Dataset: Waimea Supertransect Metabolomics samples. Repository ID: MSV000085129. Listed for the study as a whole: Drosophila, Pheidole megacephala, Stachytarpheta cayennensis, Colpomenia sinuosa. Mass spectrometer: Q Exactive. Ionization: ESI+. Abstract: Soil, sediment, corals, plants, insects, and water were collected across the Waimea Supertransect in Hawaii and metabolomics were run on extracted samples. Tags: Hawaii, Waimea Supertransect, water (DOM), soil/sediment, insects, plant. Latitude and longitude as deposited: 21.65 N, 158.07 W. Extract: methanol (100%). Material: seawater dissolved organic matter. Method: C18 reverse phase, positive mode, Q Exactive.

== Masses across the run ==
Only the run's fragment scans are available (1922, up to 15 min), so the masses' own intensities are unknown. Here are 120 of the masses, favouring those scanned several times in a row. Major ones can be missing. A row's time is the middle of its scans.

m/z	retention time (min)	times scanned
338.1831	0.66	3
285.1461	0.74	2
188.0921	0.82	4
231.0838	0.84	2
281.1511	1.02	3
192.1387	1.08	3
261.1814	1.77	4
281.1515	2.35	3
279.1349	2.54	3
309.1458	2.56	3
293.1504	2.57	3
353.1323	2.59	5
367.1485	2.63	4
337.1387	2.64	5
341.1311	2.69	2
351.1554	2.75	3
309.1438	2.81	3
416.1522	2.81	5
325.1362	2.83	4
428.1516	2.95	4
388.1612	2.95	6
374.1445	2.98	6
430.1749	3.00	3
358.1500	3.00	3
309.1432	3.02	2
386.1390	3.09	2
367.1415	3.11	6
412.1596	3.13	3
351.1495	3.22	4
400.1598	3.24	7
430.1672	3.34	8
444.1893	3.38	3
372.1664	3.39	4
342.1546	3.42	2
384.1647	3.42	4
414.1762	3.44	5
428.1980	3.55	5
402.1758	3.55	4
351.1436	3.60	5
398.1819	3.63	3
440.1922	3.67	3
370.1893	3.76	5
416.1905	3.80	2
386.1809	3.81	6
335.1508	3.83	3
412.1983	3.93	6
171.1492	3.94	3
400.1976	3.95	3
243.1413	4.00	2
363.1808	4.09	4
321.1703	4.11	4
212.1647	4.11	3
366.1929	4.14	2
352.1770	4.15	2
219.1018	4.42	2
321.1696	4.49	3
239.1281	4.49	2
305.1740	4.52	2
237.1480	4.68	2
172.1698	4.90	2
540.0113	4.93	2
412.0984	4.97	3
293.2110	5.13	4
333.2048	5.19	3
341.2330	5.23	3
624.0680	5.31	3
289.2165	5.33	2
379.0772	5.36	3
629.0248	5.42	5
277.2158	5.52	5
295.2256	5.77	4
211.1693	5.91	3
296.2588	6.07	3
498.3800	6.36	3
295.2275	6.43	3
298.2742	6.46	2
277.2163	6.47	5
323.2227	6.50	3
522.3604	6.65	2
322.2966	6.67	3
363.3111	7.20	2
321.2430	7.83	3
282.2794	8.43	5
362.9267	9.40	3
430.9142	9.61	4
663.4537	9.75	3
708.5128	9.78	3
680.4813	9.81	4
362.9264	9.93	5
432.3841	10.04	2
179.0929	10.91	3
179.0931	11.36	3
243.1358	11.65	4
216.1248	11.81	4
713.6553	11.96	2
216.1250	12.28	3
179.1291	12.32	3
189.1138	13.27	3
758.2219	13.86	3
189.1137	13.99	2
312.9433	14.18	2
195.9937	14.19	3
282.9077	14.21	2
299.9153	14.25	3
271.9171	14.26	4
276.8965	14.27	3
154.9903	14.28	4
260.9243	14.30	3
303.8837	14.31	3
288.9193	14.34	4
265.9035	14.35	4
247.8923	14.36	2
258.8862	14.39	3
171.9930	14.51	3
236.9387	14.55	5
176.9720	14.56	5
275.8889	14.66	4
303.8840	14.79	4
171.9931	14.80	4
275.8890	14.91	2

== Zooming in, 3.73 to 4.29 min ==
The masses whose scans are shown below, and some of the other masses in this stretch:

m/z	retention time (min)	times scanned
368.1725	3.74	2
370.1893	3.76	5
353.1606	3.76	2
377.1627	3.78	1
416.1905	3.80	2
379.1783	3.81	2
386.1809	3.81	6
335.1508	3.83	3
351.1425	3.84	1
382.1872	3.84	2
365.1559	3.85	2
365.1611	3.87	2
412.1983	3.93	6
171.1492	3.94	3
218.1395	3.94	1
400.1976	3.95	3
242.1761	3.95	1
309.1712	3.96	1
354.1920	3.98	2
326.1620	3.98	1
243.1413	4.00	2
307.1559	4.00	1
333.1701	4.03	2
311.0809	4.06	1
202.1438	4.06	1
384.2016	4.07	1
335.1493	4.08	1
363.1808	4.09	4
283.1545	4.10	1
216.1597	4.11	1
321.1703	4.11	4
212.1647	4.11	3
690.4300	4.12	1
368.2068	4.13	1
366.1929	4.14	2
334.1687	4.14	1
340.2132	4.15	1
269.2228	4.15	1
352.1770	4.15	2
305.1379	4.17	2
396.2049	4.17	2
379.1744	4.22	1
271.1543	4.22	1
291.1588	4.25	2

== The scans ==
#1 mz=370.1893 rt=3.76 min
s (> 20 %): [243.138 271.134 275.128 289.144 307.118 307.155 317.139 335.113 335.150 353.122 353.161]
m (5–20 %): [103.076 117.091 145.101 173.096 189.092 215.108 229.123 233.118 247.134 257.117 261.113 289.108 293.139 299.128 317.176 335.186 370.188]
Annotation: Likely calcium adduct ion: CaC17H32NO5+. Estimated probability 0.68.

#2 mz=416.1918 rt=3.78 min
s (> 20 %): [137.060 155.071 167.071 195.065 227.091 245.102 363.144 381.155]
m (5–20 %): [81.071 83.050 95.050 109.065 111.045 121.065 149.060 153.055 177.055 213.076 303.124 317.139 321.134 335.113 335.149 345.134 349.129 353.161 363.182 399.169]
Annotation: Ion C19H30NO9+, likely [M+NH4]+ of C19H26O9; structure open. Estimated probability 0.97.
Peak formulas, by exact mass:
  81.071 C6H9+
  83.050 C5H7O+
  95.050 C6H7O+
  109.065 C7H9O+
  111.045 C6H7O2+
  121.065 C8H9O+
  137.060 C8H9O2+
  149.060 C9H9O2+
  153.055 C8H9O3+
  155.071 C8H11O3+
  167.071 C9H11O3+
  177.055 C10H9O3+
  195.065 C10H11O4+
  303.124 C17H19O5+
  317.139 C18H21O5+
  321.134 C17H21O6+
  335.113 C17H19O7+
  335.149 C18H23O6+
  345.134 C19H21O6+
  349.129 C18H21O7+
  353.161 C18H25O7+
  363.144 C19H23O7+
  381.155 C19H25O8+

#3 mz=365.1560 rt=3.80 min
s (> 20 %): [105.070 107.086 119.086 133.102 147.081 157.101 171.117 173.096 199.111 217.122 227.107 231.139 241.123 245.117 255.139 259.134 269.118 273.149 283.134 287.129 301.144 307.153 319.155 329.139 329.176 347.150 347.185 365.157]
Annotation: Small ions: 171.117 C13H15+, 157.101 C12H13+, 133.102 C10H13+, 119.086 C9H11+, 107.086 C8H11+, 105.070 C8H9+.

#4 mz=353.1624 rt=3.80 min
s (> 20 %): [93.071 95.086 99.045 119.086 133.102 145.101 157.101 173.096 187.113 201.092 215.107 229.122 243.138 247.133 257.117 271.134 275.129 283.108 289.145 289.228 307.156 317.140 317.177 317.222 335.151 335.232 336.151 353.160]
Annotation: Small ions: 157.101 C12H13+, 133.102 C10H13+, 119.086 C9H11+, 99.045 C5H7O2+, 95.086 C7H11+, 93.071 C7H9+.

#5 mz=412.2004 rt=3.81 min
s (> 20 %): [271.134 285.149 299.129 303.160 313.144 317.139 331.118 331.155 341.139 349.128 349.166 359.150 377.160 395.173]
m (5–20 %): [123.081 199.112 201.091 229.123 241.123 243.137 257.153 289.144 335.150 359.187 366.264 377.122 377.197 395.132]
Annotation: Small ions: 123.081 C8H11O+.

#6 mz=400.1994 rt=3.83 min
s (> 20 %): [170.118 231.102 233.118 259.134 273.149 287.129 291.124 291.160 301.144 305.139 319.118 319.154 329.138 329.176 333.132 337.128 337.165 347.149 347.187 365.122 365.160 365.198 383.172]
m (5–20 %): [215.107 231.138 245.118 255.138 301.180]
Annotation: Unknown.

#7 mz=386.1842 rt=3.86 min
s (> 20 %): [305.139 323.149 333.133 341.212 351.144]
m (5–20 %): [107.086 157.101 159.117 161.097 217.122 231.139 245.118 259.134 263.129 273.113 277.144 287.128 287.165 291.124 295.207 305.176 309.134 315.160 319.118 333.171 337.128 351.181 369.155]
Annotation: Reads as metal adduct ion. Estimated probability 0.56.

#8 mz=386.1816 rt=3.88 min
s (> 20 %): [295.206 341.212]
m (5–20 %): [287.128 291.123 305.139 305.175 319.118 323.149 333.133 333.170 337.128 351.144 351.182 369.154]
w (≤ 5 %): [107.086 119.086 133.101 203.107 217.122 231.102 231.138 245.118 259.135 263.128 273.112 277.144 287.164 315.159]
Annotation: Reads as metal adduct ion. Estimated probability 0.56.

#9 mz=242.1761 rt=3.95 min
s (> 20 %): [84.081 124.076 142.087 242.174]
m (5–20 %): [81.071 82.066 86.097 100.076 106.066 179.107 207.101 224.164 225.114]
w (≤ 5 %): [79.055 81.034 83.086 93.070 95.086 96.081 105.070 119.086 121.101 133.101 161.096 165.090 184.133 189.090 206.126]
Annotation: Formula candidates: C13H24NO3+, score 0.84. Assuming C13H24NO3+: assigned ions: 184.133 C10H18NO2+, 179.107 C11H15O2+, 161.096 C11H13O+, 142.087 C7H12NO2+, 133.101 C10H13+, 124.076 C7H10NO+, 121.101 C9H13+, 119.086 C9H11+, 106.066 C7H8N+, 105.070 C8H9+, 100.076 C5H10NO+, 96.081 C6H10N+, 86.097 C5H12N+, 84.081 C5H10N+, 83.086 C6H11+, 82.066 C5H8N+, 81.071 C6H9+, 81.034 C5H5O+, 79.055 C6H7+.

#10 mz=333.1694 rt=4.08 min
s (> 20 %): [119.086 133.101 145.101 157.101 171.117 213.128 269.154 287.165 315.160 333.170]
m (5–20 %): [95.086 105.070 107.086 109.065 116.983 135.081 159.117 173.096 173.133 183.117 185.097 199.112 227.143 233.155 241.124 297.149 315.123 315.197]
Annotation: The ion is C19H25O5+. Estimated probability 1.00.
Peak formulas, by exact mass:
  95.086 C7H11+
  105.070 C8H9+
  107.086 C8H11+
  109.065 C7H9O+
  116.983 C3HO5+
  119.086 C9H11+
  133.101 C10H13+
  135.081 C9H11O+
  145.101 C11H13+
  157.101 C12H13+
  159.117 C12H15+
  171.117 C13H15+
  173.096 C12H13O+
  173.133 C13H17+
  183.117 C14H15+
  185.097 C13H13O+
  199.112 C14H15O+
  213.128 C15H17O+
  227.143 C16H19O+
  233.155 C15H21O2+
  241.124 C16H17O2+
  269.154 C18H21O2+
  287.165 C18H23O3+
  297.149 C19H21O3+
  315.160 C19H23O4+
  333.170 C19H25O5+ precursor

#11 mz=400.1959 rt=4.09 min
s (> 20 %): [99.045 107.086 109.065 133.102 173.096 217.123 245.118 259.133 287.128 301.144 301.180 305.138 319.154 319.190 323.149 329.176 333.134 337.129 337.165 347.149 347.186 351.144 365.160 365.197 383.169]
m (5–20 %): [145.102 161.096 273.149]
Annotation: Ion C19H30NO8+, likely [M+NH4]+ of C19H26O8; structure open. Estimated probability 0.94.
Peak formulas, by exact mass:
  99.045 C5H7O2+
  107.086 C8H11+
  109.065 C7H9O+
  133.102 C10H13+
  145.102 C11H13+
  161.096 C11H13O+
  173.096 C12H13O+
  217.123 C14H17O2+
  259.133 C16H19O3+
  273.149 C17H21O3+
  287.128 C17H19O4+
  301.144 C18H21O4+
  305.138 C17H21O5+
  319.154 C18H23O5+
  323.149 C17H23O6+
  333.134 C18H21O6+
  337.129 C17H21O7+
  337.165 C18H25O6+
  351.144 C18H23O7+
  365.160 C19H25O7+

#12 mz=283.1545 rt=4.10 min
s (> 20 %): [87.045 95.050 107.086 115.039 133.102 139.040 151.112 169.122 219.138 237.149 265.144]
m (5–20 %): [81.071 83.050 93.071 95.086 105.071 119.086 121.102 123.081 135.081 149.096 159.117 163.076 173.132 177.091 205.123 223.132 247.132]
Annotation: Ion C15H23O5+, likely [M+H]+ of C15H22O5; structure open. Estimated probability 0.78.
Ranked candidates for C15H22O5 [M+H]+:
  9% artemisinin, CC1CCC2C(C)C(=O)OC3OC4(C)CCC1C32OO4
  5% CC1CCC2CC(=O)OC3(C)OC4(C)CCC1C23OO4
  5% CCC1C(=O)OC2OC3(C)CCC4CCCC1C42OO3
  81% something else
Peak formulas, by exact mass:
  81.071 C6H9+
  83.050 C5H7O+
  87.045 C4H7O2+
  93.071 C7H9+
  95.050 C6H7O+
  95.086 C7H11+
  105.071 C8H9+
  107.086 C8H11+
  115.039 C5H7O3+
  119.086 C9H11+
  121.102 C9H13+
  123.081 C8H11O+
  133.102 C10H13+
  135.081 C9H11O+
  139.040 C7H7O3+
  149.096 C10H13O+
  151.112 C10H15O+
  159.117 C12H15+
  163.076 C10H11O2+
  169.122 C10H17O2+
  173.132 C13H17+
  177.091 C11H13O2+
  205.123 C13H17O2+
  237.149 C14H21O3+
  265.144 C15H21O4+

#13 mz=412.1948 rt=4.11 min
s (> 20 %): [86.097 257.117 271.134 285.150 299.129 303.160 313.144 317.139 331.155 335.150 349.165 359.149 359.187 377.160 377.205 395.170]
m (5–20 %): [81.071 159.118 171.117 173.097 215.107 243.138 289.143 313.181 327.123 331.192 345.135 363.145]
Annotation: The ion is C20H30NO8+. Estimated probability 1.00.
Peak formulas, by exact mass:
  81.071 C6H9+
  159.118 C12H15+
  171.117 C13H15+
  173.097 C12H13O+
  215.107 C14H15O2+
  243.138 C16H19O2+
  271.134 C17H19O3+
  285.150 C18H21O3+
  289.143 C17H21O4+
  299.129 C18H19O4+
  303.160 C18H23O4+
  313.144 C19H21O4+
  317.139 C18H21O5+
  331.155 C19H23O5+
  335.150 C18H23O6+
  345.135 C19H21O6+
  349.165 C19H25O6+
  359.149 C20H23O6+
  363.145 C19H23O7+
  377.160 C20H25O7+
  395.170 C20H27O8+

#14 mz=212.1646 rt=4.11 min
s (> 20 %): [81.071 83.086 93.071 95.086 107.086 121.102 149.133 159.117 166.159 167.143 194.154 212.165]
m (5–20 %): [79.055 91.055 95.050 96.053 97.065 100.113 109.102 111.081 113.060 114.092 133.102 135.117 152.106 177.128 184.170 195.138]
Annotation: The ion is C12H22NO2+. Estimated probability 1.00.
Peak formulas, by exact mass:
  79.055 C6H7+
  81.071 C6H9+
  83.086 C6H11+
  91.055 C7H7+
  93.071 C7H9+
  95.050 C6H7O+
  95.086 C7H11+
  97.065 C6H9O+
  100.113 C6H14N+
  107.086 C8H11+
  109.102 C8H13+
  111.081 C7H11O+
  113.060 C6H9O2+
  114.092 C6H12NO+
  121.102 C9H13+
  133.102 C10H13+
  135.117 C10H15+
  149.133 C11H17+
  159.117 C12H15+
  166.159 C11H20N+
  167.143 C11H19O+
  177.128 C12H17O+
  184.170 C11H22NO+
  194.154 C12H20NO+
  195.138 C12H19O2+
  212.165 C12H22NO2+ precursor

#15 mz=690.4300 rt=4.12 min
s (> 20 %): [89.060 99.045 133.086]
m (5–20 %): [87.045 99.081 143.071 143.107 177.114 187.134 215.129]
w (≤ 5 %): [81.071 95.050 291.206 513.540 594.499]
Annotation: Ion C31H64NO15+, likely [M+NH4]+ of C31H60O15; structure open. Estimated probability 0.98. Likely class: Organooxygen compounds.
Ranked candidates for C31H60O15 [M+NH4]+:
  19% C#CCOCCOCCOCCOCCOCCOCCOCCOCCOCCOCCOCCOCCOCCOCCO
  6% C=CC(=O)OCCOCCOCCOCCOCCOCCOCCOCCOCCOCCOCCOCCOCCOCC
  75% something else
Peak formulas, by exact mass:
  81.071 C6H9+
  87.045 C4H7O2+
  89.060 C4H9O2+
  99.045 C5H7O2+
  99.081 C6H11O+
  133.086 C6H13O3+
  143.071 C7H11O3+
  143.107 C8H15O2+
  177.114 C8H17O4+
  187.134 C10H19O3+
  215.129 C11H19O4+

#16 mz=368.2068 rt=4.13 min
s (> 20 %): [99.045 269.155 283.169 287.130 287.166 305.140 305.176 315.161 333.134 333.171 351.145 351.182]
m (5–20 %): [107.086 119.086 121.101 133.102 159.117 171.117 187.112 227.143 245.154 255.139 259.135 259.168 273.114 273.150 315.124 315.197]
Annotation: Ion C19H30NO6+, likely [M+NH4]+ of C19H26O6; structure open. Estimated probability 0.98.
Peak formulas, by exact mass:
  99.045 C5H7O2+
  107.086 C8H11+
  119.086 C9H11+
  121.101 C9H13+
  133.102 C10H13+
  159.117 C12H15+
  171.117 C13H15+
  187.112 C13H15O+
  227.143 C16H19O+
  245.154 C16H21O2+
  255.139 C17H19O2+
  259.135 C16H19O3+
  269.155 C18H21O2+
  273.114 C16H17O4+
  273.150 C17H21O3+
  287.130 C17H19O4+
  287.166 C18H23O3+
  305.140 C17H21O5+
  305.176 C18H25O4+
  315.161 C19H23O4+
  333.171 C19H25O5+
  351.182 C19H27O6+

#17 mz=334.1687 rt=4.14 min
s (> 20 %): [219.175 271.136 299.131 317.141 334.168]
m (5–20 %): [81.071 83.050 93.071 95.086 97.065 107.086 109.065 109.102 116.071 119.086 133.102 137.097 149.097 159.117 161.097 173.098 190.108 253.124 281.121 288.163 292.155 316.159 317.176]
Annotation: Ion C15H28NO5S+, likely [M+NH4]+ of C15H24O5S; structure open. Estimated probability 0.90.
Peak formulas, by exact mass:
  81.071 C6H9+
  83.050 C5H7O+
  93.071 C7H9+
  95.086 C7H11+
  97.065 C6H9O+
  107.086 C8H11+
  109.065 C7H9O+
  109.102 C8H13+
  119.086 C9H11+
  133.102 C10H13+
  137.097 C9H13O+
  149.097 C10H13O+
  159.117 C12H15+
  161.097 C11H13O+
  173.098 C12H13O+
  190.108 C8H16NO4+
  299.131 C15H23O4S+
  316.159 C15H26NO4S+
  334.168 C15H28NO5S+ precursor

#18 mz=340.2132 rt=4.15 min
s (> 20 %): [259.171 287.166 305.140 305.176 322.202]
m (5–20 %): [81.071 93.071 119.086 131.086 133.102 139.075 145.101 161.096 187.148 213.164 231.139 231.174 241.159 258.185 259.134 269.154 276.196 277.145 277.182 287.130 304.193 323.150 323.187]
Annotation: Tentative composition C18H30NO5+. Estimated probability 0.63.
Peak formulas, by exact mass:
  81.071 C6H9+
  93.071 C7H9+
  119.086 C9H11+
  131.086 C10H11+
  133.102 C10H13+
  139.075 C8H11O2+
  145.101 C11H13+
  161.096 C11H13O+
  187.148 C14H19+
  231.139 C15H19O2+
  231.174 C16H23O+
  258.185 C17H24NO+
  259.134 C16H19O3+
  259.171 C17H23O2+
  269.154 C18H21O2+
  276.196 C17H26NO2+
  277.145 C16H21O4+
  277.182 C17H25O3+
  287.166 C18H23O3+
  304.193 C18H26NO3+
  305.176 C18H25O4+
  322.202 C18H28NO4+
  323.187 C18H27O5+

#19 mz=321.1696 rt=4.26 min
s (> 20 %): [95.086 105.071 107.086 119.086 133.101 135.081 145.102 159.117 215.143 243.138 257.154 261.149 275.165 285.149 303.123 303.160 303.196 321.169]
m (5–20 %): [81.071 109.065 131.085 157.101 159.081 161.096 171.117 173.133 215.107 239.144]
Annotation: The ion is C18H25O5+. Estimated probability 1.00.
Peak formulas, by exact mass:
  81.071 C6H9+
  95.086 C7H11+
  105.071 C8H9+
  107.086 C8H11+
  109.065 C7H9O+
  119.086 C9H11+
  131.085 C10H11+
  133.101 C10H13+
  135.081 C9H11O+
  145.102 C11H13+
  157.101 C12H13+
  159.081 C11H11O+
  159.117 C12H15+
  161.096 C11H13O+
  171.117 C13H15+
  173.133 C13H17+
  215.107 C14H15O2+
  239.144 C17H19O+
  243.138 C16H19O2+
  257.154 C17H21O2+
  261.149 C16H21O3+
  275.165 C17H23O3+
  285.149 C18H21O3+
  303.160 C18H23O4+
  321.169 C18H25O5+ precursor

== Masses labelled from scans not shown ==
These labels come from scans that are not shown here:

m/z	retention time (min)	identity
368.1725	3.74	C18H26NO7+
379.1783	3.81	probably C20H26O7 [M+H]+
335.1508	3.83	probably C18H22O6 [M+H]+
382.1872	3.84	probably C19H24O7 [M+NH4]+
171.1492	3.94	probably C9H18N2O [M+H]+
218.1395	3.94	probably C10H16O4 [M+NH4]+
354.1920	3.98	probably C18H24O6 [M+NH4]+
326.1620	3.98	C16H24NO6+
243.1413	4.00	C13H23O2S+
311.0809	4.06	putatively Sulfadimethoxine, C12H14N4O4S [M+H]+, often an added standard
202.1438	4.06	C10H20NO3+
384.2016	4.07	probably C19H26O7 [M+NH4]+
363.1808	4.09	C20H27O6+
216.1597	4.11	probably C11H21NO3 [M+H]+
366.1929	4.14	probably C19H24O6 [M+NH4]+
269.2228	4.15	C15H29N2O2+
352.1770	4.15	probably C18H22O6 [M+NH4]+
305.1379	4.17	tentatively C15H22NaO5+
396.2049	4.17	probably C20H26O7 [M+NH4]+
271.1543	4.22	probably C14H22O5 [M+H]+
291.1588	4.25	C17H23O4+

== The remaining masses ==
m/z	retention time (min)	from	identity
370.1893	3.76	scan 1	probably a calcium adduct ion
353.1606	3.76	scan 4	unassigned
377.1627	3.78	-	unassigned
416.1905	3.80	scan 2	probably C19H26O9 [M+NH4]+
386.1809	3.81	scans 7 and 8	probably a metal adduct ion
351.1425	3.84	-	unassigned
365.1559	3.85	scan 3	unassigned
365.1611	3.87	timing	probably [M+H-H2O]+ of the molecule that gives 400.1976 (C19H26O8)
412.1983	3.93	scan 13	C20H30NO8+
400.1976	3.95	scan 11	probably C19H26O8 [M+NH4]+
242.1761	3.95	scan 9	unassigned
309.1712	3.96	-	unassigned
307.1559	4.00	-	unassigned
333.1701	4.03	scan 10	C19H25O5+
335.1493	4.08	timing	probably [M+H]+ of the molecule that gives 352.1770 (C18H22O6)
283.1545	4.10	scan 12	probably C15H22O5 [M+H]+
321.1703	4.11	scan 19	C18H25O5+
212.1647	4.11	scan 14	C12H22NO2+
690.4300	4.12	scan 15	probably C31H60O15 [M+NH4]+
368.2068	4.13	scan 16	probably C19H26O6 [M+NH4]+
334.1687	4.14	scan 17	probably C15H24O5S [M+NH4]+
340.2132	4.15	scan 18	tentatively C18H30NO5+
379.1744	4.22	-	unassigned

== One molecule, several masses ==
- At 3.95 min, 2 masses probably come from one molecule, C19H26O8: 400.1976 [M+NH4]+ and 365.1611 [M+H-H2O]+.
- At 4.15 min, 2 masses probably come from one molecule, C18H22O6: 352.1770 [M+NH4]+ and 335.1493 [M+H]+.